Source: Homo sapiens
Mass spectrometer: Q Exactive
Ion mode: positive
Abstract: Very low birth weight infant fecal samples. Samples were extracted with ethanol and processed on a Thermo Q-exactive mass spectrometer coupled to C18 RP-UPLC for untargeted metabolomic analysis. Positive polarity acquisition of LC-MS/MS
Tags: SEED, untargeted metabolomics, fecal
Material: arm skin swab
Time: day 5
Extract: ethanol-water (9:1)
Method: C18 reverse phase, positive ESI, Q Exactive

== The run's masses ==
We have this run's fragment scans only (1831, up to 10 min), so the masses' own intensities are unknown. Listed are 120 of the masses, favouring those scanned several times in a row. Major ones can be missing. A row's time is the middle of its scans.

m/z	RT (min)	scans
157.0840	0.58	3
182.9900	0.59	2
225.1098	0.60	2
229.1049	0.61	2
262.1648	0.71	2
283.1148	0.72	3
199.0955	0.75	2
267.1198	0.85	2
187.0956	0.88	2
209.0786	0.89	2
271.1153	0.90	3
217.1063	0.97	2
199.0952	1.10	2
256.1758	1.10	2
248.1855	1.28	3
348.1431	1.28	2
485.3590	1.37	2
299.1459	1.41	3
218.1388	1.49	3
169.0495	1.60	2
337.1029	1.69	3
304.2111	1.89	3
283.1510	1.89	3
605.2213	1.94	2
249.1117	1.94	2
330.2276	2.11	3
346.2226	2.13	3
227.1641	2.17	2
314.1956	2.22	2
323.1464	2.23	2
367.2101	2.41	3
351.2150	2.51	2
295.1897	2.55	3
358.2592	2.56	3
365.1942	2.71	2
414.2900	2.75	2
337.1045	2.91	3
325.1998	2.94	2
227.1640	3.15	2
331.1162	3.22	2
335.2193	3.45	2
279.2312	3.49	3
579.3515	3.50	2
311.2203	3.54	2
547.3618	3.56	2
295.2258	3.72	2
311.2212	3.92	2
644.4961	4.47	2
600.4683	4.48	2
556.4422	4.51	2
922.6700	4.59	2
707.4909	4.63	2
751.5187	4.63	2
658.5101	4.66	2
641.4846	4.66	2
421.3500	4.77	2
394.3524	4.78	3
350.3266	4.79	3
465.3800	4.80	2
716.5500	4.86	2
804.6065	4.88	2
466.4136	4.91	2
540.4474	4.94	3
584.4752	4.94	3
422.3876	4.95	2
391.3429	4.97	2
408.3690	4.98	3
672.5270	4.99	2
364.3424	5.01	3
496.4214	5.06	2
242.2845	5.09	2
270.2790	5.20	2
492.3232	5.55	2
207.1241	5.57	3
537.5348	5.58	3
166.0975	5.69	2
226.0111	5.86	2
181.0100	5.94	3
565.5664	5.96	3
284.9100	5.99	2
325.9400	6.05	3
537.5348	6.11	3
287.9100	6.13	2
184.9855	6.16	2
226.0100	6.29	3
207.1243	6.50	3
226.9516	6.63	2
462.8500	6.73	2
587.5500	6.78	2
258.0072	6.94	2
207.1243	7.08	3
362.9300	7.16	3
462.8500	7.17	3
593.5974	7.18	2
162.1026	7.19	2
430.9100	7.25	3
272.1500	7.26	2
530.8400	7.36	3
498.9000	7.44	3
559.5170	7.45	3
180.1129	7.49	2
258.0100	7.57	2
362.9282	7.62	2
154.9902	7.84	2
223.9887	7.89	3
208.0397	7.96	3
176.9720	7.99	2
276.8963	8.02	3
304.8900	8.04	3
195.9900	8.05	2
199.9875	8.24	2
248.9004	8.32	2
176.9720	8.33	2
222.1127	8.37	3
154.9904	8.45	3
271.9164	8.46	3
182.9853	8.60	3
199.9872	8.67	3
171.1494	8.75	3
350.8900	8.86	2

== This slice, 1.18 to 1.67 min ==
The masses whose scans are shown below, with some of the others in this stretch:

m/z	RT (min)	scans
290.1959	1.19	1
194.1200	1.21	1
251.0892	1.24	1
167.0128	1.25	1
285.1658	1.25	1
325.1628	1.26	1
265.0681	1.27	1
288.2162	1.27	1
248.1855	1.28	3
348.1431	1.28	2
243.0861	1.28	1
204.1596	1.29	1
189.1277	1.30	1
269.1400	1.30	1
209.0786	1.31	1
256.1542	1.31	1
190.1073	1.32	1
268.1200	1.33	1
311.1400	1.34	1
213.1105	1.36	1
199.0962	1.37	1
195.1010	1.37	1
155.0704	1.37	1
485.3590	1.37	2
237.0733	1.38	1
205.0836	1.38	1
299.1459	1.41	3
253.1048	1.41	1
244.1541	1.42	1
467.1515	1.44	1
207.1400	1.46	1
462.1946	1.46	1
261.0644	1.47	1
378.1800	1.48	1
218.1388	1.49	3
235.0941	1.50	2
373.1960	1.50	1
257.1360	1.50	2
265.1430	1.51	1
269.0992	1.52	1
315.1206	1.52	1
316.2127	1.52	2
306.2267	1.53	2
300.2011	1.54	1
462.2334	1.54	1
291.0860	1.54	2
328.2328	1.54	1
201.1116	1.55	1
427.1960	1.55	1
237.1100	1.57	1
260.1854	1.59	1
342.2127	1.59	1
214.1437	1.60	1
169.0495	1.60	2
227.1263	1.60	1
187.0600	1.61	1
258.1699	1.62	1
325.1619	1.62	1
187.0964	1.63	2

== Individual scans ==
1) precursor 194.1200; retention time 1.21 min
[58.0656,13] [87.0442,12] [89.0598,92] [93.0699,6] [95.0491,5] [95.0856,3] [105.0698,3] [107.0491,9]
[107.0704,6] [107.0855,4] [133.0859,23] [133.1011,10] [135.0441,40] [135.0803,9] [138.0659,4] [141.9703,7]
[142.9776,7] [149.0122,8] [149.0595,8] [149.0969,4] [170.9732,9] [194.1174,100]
Likely formula C11H15NO2 ([M+H]+, ion C11H16NO2+).
Fragment ions:
m/z 194.1174 C11H16NO2+ precursor
m/z 149.0969 C10H13O+ loss of CH3NO
m/z 149.0595 C9H9O2+ loss of C2H7N
m/z 135.0803 C9H11O+ loss of C2H5NO
m/z 135.0441 C8H7O2+ loss of C3H9N
m/z 133.1011 C10H13+ loss of CH3NO2
m/z 107.0491 C7H7O+ loss of C4H9NO
m/z 95.0491 C6H7O+ loss of C5H9NO
m/z 93.0699 C7H9+
m/z 87.0442 C4H7O2+
m/z 58.0656 C3H8N+

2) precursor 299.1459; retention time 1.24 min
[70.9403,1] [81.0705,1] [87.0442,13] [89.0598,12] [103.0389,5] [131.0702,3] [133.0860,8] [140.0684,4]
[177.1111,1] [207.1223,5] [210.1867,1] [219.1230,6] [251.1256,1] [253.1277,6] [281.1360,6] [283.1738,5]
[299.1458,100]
Likely formula C13H24O6 ([M+Na]+, ion C13H24NaO6+). This scan alone may not settle the call.
Fragment ions:
m/z 299.1458 C13H24NaO6+ precursor
m/z 281.1360 C13H22NaO5+ loss of H2O
m/z 251.1256 C12H20NaO4+ loss of CH4O2
m/z 219.1230 C10H19O5+ loss of C3H5NaO
m/z 207.1223 C9H19O5+ loss of C4H5NaO
m/z 177.1111 C8H17O4+
m/z 133.0860 C6H13O3+
m/z 131.0702 C6H11O3+
m/z 103.0389 C4H7O3+
m/z 89.0598 C4H9O2+
m/z 87.0442 C4H7O2+
m/z 81.0705 C6H9+

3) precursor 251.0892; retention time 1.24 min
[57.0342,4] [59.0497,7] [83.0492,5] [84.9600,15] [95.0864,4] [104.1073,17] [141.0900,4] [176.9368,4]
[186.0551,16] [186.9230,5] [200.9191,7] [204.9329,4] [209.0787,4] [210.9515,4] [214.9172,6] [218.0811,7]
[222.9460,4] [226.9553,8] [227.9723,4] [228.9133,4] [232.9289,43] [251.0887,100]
Tentative composition C11H16NaO5+. This scan alone may not settle the call.

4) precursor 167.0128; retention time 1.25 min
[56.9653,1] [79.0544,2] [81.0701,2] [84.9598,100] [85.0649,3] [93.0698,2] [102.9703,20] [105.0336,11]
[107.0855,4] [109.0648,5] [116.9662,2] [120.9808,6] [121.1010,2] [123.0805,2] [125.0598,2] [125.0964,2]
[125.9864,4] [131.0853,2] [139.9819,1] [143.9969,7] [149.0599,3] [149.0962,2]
Reads as inorganic or metal-containing ion.

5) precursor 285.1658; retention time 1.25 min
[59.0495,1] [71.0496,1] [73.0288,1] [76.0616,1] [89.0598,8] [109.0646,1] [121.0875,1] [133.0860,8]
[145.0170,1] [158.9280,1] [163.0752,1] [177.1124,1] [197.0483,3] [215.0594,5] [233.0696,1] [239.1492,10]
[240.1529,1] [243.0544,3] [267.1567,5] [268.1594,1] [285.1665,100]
Low-mass fragments fit 89.0598 C4H9O2+, 73.0288 C3H5O2+, 71.0496 C4H7O+, 59.0495 C3H7O+. Possible markers: 89.0598 (polyethylene glycol unit). Formula candidates: C10H25N2O7+, score 0.21.

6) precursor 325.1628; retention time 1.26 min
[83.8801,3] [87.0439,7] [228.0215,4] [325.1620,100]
The ion is C15H26NaO6+. This scan alone may not settle the call.
Fragment ions:
m/z 325.1620 C15H26NaO6+ precursor
m/z 87.0439 C4H7O2+

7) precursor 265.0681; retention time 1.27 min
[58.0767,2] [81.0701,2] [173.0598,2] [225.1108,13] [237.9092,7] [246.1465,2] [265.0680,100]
The ion is C11H14NaO6+. This ion alone may not settle the call.

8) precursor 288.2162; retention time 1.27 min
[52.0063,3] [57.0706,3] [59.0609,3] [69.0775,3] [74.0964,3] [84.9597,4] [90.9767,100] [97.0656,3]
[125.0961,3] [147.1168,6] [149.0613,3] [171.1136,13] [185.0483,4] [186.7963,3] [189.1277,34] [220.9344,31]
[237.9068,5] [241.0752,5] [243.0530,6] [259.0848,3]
Tentative composition C15H30NO4+. This scan alone may not settle the call. Some main peaks are unassigned, so the spectrum may be mixed.

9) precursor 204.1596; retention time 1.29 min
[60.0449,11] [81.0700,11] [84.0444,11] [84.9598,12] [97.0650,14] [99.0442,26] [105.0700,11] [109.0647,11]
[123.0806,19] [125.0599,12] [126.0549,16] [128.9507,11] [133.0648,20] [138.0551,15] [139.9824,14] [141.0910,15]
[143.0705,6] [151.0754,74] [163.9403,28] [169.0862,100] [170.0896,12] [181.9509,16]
Tentative composition C10H22NO3+. Some main peaks are unassigned, so the spectrum may be mixed.

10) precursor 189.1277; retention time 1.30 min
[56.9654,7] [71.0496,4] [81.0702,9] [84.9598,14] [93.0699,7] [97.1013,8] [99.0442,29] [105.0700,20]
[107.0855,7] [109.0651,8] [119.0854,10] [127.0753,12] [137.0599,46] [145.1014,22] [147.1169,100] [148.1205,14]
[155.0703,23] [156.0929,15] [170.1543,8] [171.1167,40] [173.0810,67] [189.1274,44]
Tentative composition C13H17O+.
Fragment ions:
m/z 189.1274 C13H17O+ precursor
m/z 171.1167 C13H15+ loss of H2O
m/z 156.0929 C12H12+•
m/z 147.1169 C11H15+ loss of C2H2O
m/z 145.1014 C11H13+ loss of C2H4O
m/z 119.0854 C9H11+ loss of C4H6O
m/z 109.0651 C7H9O+ loss of C6H8
m/z 107.0855 C8H11+ loss of C5H6O
m/z 105.0700 C8H9+ loss of C5H8O
m/z 97.1013 C7H13+ loss of C6H4O
m/z 93.0699 C7H9+ loss of C6H8O
m/z 81.0702 C6H9+
m/z 71.0496 C4H7O+

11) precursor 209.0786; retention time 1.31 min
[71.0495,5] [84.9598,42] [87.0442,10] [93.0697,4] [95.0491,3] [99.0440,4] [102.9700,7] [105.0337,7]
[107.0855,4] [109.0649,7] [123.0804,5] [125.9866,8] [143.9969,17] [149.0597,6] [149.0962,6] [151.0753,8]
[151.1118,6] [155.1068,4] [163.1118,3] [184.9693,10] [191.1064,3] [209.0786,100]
The ion is C9H14NaO4+. This ion alone may not settle the call.

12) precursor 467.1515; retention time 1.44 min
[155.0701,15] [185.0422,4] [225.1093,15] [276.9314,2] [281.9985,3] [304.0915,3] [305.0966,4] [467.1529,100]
Tentative composition C20H28NaO11+. This scan alone may not settle the call.
Fragment ions:
m/z 467.1529 C20H28NaO11+ precursor
m/z 304.0915 C14H17NaO6+•
m/z 281.9985 C9H7NaO9+•
m/z 225.1093 C10H18NaO4+
m/z 185.0422 C6H10NaO5+
m/z 155.0701 C8H11O3+

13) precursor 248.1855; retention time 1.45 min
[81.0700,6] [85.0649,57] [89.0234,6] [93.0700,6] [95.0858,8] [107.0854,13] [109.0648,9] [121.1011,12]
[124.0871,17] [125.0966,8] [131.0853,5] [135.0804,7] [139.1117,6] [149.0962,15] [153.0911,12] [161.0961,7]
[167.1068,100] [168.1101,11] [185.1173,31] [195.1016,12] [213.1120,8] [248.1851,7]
Likely formula C12H22O4 ([M+NH4]+, ion C12H26NO4+).
Fragment ions:
m/z 248.1851 C12H26NO4+ precursor
m/z 185.1173 C10H17O3+
m/z 167.1068 C10H15O2+
m/z 153.0911 C9H13O2+
m/z 149.0962 C10H13O+
m/z 139.1117 C9H15O+
m/z 135.0804 C9H11O+
m/z 131.0853 C10H11+
m/z 125.0966 C8H13O+
m/z 121.1011 C9H13+
m/z 109.0648 C7H9O+
m/z 107.0854 C8H11+
m/z 95.0858 C7H11+
m/z 93.0700 C7H9+
m/z 89.0234 C3H5O3+
m/z 85.0649 C5H9O+
m/z 81.0700 C6H9+

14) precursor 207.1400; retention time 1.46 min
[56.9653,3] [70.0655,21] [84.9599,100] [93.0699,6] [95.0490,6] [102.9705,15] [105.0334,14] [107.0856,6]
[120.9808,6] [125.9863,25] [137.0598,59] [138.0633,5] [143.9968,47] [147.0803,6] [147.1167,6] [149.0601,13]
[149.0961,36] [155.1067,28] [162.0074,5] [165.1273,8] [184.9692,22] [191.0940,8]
Low-mass fragments fit 107.0856 C8H11+.

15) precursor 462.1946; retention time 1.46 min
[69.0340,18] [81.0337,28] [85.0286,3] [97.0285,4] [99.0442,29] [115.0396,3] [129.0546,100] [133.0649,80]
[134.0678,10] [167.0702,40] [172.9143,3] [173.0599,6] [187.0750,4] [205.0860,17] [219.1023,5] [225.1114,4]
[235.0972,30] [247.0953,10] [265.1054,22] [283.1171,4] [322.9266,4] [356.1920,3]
Likely formula C20H28O11 ([M+NH4]+, ion C20H32NO11+).
Fragment ions:
m/z 247.0953 C14H15O4+
m/z 235.0972 C13H15O4+
m/z 225.1114 C12H17O4+
m/z 219.1023 C13H15O3+
m/z 205.0860 C12H13O3+
m/z 187.0750 C12H11O2+
m/z 173.0599 C11H9O2+
m/z 167.0702 C9H11O3+
m/z 133.0649 C9H9O+
m/z 129.0546 C6H9O3+
m/z 99.0442 C5H7O2+
m/z 97.0285 C5H5O2+
m/z 81.0337 C5H5O+
m/z 69.0340 C4H5O+

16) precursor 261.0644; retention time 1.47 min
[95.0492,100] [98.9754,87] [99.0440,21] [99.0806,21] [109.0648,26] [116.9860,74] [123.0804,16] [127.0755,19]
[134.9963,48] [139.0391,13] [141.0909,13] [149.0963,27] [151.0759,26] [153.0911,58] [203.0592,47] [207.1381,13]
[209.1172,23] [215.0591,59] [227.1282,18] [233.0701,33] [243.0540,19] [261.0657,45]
Probably not a sample metabolite as such: calcium adduct ion, CaC9H17O6+.

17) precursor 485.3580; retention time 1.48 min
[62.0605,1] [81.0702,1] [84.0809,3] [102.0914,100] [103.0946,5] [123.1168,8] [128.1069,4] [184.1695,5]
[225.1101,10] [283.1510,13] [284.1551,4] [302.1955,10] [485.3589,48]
Tentatively CC1(C)CC(OC(=O)CCC(=O)OC2CC(C)(C)N(CCO)C(C)(C)C2)CC(C)(C)N1CCO or a related isomer (C26H48N2O6, [M+H]+).
Candidates for C26H48N2O6 [M+H]+, with the chance of each:
CC1(C)CC(OC(=O)CCC(=O)OC2CC(C)(C)N(CCO)C(C)(C)C2)CC(C)(C)N1CCO (39%)
CCON1C(C)(C)CC(OC(=O)CCC(=O)OC2CC(C)(C)N(OCC)C(C)(C)C2)CC1(C)C (6%)
none of these (55%)
Fragment ions:
m/z 485.3589 C26H49N2O6+ precursor
m/z 302.1955 C15H28NO5+
m/z 184.1695 C11H22NO+
m/z 123.1168 C9H15+
m/z 102.0914 C5H12NO+

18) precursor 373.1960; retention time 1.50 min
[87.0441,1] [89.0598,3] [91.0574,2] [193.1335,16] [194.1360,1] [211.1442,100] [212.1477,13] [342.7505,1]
Tentative composition C17H29N2O7+.
Fragment ions:
m/z 211.1442 C11H19N2O2+
m/z 193.1335 C11H17N2O+

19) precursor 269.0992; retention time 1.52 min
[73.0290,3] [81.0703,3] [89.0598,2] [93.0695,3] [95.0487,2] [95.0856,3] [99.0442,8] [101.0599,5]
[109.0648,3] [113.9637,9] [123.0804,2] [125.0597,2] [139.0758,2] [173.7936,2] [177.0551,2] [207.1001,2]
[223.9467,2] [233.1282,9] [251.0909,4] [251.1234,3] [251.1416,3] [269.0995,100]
The ion is C11H18NaO6+. This ion alone may not settle the call.
Fragment ions:
m/z 269.0995 C11H18NaO6+ precursor
m/z 207.1001 C10H16NaO3+ loss of CH2O3
m/z 177.0551 C10H9O3+
m/z 139.0758 C8H11O2+
m/z 125.0597 C7H9O2+
m/z 123.0804 C8H11O+
m/z 109.0648 C7H9O+
m/z 101.0599 C5H9O2+
m/z 99.0442 C5H7O2+
m/z 95.0856 C7H11+
m/z 95.0487 C6H7O+
m/z 93.0695 C7H9+
m/z 89.0598 C4H9O2+
m/z 81.0703 C6H9+
m/z 73.0290 C3H5O2+

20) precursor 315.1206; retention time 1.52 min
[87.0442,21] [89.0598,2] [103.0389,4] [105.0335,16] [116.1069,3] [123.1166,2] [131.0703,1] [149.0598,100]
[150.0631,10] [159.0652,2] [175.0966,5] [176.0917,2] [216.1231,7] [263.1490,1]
Tentatively Diethylene glycol dibenzoate, O=C(OCCOCCOC(=O)c1ccccc1)c1ccccc1 (C18H18O5, [M+H]+). This scan alone may not settle the call.
Candidates for C18H18O5 [M+H]+, with the chance of each:
Diethylene glycol dibenzoate, O=C(OCCOCCOC(=O)c1ccccc1)c1ccccc1 (64%)
none of these (36%)
Fragment ions:
m/z 149.0598 C9H9O2+
m/z 105.0335 C7H5O+
m/z 87.0442 C4H7O2+

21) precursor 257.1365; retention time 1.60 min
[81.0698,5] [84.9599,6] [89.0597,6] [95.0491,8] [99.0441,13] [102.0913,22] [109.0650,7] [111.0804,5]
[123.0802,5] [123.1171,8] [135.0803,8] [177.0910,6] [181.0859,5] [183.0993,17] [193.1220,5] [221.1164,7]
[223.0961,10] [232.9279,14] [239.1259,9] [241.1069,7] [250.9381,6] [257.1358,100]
Mass differences fit H2O to 239.1259, 2 H2O to 221.1164. Low-mass fragments fit 89.0597 C4H9O2+, 81.0698 C6H9+. Possible markers: 89.0597 (polyethylene glycol unit).

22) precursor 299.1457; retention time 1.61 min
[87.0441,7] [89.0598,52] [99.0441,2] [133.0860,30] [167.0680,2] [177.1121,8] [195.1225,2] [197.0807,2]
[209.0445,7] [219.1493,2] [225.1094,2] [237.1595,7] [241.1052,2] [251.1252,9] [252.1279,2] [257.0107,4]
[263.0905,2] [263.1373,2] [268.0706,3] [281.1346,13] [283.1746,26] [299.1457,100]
Likely formula C13H24O6 ([M+Na]+, ion C13H24NaO6+). This scan alone may not settle the call.
Fragment ions:
m/z 299.1457 C13H24NaO6+ precursor
m/z 281.1346 C13H22NaO5+ loss of H2O
m/z 251.1252 C12H20NaO4+ loss of CH4O2
m/z 195.1225 C8H19O5+
m/z 177.1121 C8H17O4+
m/z 167.0680 C7H12NaO3+
m/z 133.0860 C6H13O3+
m/z 89.0598 C4H9O2+
m/z 87.0441 C4H7O2+

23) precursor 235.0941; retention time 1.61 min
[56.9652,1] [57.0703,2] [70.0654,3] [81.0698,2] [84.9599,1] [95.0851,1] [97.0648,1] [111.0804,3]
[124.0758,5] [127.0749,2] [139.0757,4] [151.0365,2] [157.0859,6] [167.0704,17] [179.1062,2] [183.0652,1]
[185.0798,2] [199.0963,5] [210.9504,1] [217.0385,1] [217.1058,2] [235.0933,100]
Low-mass fragments fit 81.0698 C6H9+, 70.0654 C4H8N+, 57.0703 C4H9+. Possible markers: 70.0654 (proline immonium).

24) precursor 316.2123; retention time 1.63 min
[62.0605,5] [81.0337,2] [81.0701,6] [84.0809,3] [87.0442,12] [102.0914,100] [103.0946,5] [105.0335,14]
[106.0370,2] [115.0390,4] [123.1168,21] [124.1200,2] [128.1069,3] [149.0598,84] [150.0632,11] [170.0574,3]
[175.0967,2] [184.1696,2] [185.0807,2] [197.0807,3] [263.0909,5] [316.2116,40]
Likely formula C16H29NO5 ([M+H]+, ion C16H30NO5+).
Candidates for C16H29NO5 [M+H]+, with the chance of each:
COC(=O)CCC(=O)OCCN1C(C)(C)CC(O)CC1(C)C (21%)
COC(=O)CCC(=O)OC1CC(C)(C)N(CCO)C(C)(C)C1 (in silico) (6%)
none of these (73%)
Fragment ions:
m/z 316.2116 C16H30NO5+ precursor
m/z 149.0598 C9H9O2+
m/z 123.1168 C9H15+
m/z 105.0335 C7H5O+
m/z 102.0914 C5H12NO+
m/z 87.0442 C4H7O2+
m/z 81.0701 C6H9+
m/z 62.0605 C2H8NO+

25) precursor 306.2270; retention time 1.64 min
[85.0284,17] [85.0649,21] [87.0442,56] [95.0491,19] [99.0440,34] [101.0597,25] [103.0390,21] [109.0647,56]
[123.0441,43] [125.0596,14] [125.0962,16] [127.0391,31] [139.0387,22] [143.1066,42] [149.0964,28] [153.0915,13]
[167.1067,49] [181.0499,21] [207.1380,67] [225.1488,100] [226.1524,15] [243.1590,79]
Likely formula C15H28O5 ([M+NH4]+, ion C15H32NO5+).
Fragment ions:
m/z 243.1590 C13H23O4+
m/z 225.1488 C13H21O3+
m/z 207.1380 C13H19O2+
m/z 167.1067 C10H15O2+
m/z 153.0915 C9H13O2+
m/z 149.0964 C10H13O+
m/z 143.1066 C8H15O2+
m/z 139.0387 C7H7O3+
m/z 127.0391 C6H7O3+
m/z 125.0962 C8H13O+
m/z 125.0596 C7H9O2+
m/z 123.0441 C7H7O2+
m/z 109.0647 C7H9O+
m/z 103.0390 C4H7O3+
m/z 101.0597 C5H9O2+
m/z 99.0440 C5H7O2+
m/z 95.0491 C6H7O+
m/z 87.0442 C4H7O2+
m/z 85.0649 C5H9O+
m/z 85.0284 C4H5O2+

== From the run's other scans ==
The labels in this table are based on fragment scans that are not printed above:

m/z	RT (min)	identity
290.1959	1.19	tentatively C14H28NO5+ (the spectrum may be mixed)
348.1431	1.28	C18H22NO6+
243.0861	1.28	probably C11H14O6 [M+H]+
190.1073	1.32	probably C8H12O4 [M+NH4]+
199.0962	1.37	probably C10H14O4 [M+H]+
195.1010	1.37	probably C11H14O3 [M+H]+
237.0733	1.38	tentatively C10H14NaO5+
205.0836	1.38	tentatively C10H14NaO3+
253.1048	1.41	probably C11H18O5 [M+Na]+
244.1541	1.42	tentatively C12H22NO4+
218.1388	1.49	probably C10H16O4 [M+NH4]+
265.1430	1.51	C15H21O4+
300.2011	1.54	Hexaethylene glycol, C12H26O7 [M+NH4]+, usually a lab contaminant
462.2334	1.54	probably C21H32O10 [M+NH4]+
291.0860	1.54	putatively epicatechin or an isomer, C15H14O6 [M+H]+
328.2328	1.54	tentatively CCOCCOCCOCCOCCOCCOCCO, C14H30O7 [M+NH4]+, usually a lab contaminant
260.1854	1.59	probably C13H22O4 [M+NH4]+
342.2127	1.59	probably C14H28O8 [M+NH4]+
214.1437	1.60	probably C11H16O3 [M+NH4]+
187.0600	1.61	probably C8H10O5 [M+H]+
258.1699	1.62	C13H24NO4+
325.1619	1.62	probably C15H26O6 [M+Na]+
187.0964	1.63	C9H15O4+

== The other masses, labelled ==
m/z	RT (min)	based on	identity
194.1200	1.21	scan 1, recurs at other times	probably C11H15NO2 [M+H]+ (perhaps background, or a peak's tail)
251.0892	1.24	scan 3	tentatively C11H16NaO5+
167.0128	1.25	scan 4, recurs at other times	probably an inorganic or metal-containing ion (perhaps background, or a peak's tail)
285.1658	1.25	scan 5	unknown
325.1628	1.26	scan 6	probably C15H26NaO6+
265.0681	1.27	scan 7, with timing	probably [M+Na]+ of the molecule that gives 243.0861 (C11H14O6)
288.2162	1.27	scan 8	tentatively C15H30NO4+ (the spectrum may be mixed)
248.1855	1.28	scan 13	probably C12H22O4 [M+NH4]+
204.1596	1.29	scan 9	tentatively C10H22NO3+ (the spectrum may be mixed)
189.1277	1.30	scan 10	tentatively C13H17O+
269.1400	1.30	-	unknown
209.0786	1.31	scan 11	probably C9H14NaO4+
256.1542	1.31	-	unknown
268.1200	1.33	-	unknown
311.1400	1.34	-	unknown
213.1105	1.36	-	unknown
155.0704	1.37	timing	probably [M+H-H2O]+ of the molecule that gives 190.1073 (C8H12O4)
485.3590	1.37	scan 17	tentatively CC1(C)CC(OC(=O)CCC(=O)OC2CC(C)(C)N(CCO)C(C)(C)C2)CC(C)(C)N1CCO or an isomer, C26H48N2O6 [M+H]+, usually a lab contaminant
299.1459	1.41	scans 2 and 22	probably C13H24O6 [M+Na]+
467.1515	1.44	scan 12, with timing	probably [M+Na]+ of the molecule that gives 462.1946 (C20H28O11)
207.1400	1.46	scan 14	unknown
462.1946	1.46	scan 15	probably C20H28O11 [M+NH4]+
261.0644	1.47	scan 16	probably a calcium adduct ion
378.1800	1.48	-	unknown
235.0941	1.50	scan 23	unknown
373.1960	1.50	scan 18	tentatively C17H29N2O7+
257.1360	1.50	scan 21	unknown
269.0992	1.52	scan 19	probably C11H18NaO6+
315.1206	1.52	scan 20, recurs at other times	tentatively Diethylene glycol dibenzoate, C18H18O5 [M+H]+, usually a lab contaminant (perhaps background, or a peak's tail)
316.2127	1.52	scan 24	probably C16H29NO5 [M+H]+
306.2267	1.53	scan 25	probably C15H28O5 [M+NH4]+
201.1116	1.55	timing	probably [M+H]+ of the molecule that gives 218.1388 (C10H16O4)
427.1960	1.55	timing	probably [M+H-H2O]+ of the molecule that gives 462.2334 (C21H32O10)
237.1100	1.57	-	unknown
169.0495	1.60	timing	probably [M+H-H2O]+ of the molecule that gives 187.0600 (C8H10O5)
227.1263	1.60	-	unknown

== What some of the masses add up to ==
- At 1.28 min, 2 masses probably come from one molecule, C11H14O6: 243.0861 [M+H]+ and 265.0681 [M+Na]+.
- At 1.32 min, 2 masses probably come from one molecule, C8H12O4: 190.1073 [M+NH4]+ and 155.0704 [M+H-H2O]+.
- At 1.46 min, 2 masses probably come from one molecule, C20H28O11: 462.1946 [M+NH4]+ and 467.1515 [M+Na]+.
- At 1.49 min, 2 masses probably come from one molecule, C10H16O4: 218.1388 [M+NH4]+ and 201.1116 [M+H]+.
- At 1.54 min, 2 masses probably come from one molecule, C21H32O10: 462.2334 [M+NH4]+ and 427.1960 [M+H-H2O]+.
- At 1.61 min, 2 masses probably come from one molecule, C8H10O5: 187.0600 [M+H]+ and 169.0495 [M+H-H2O]+.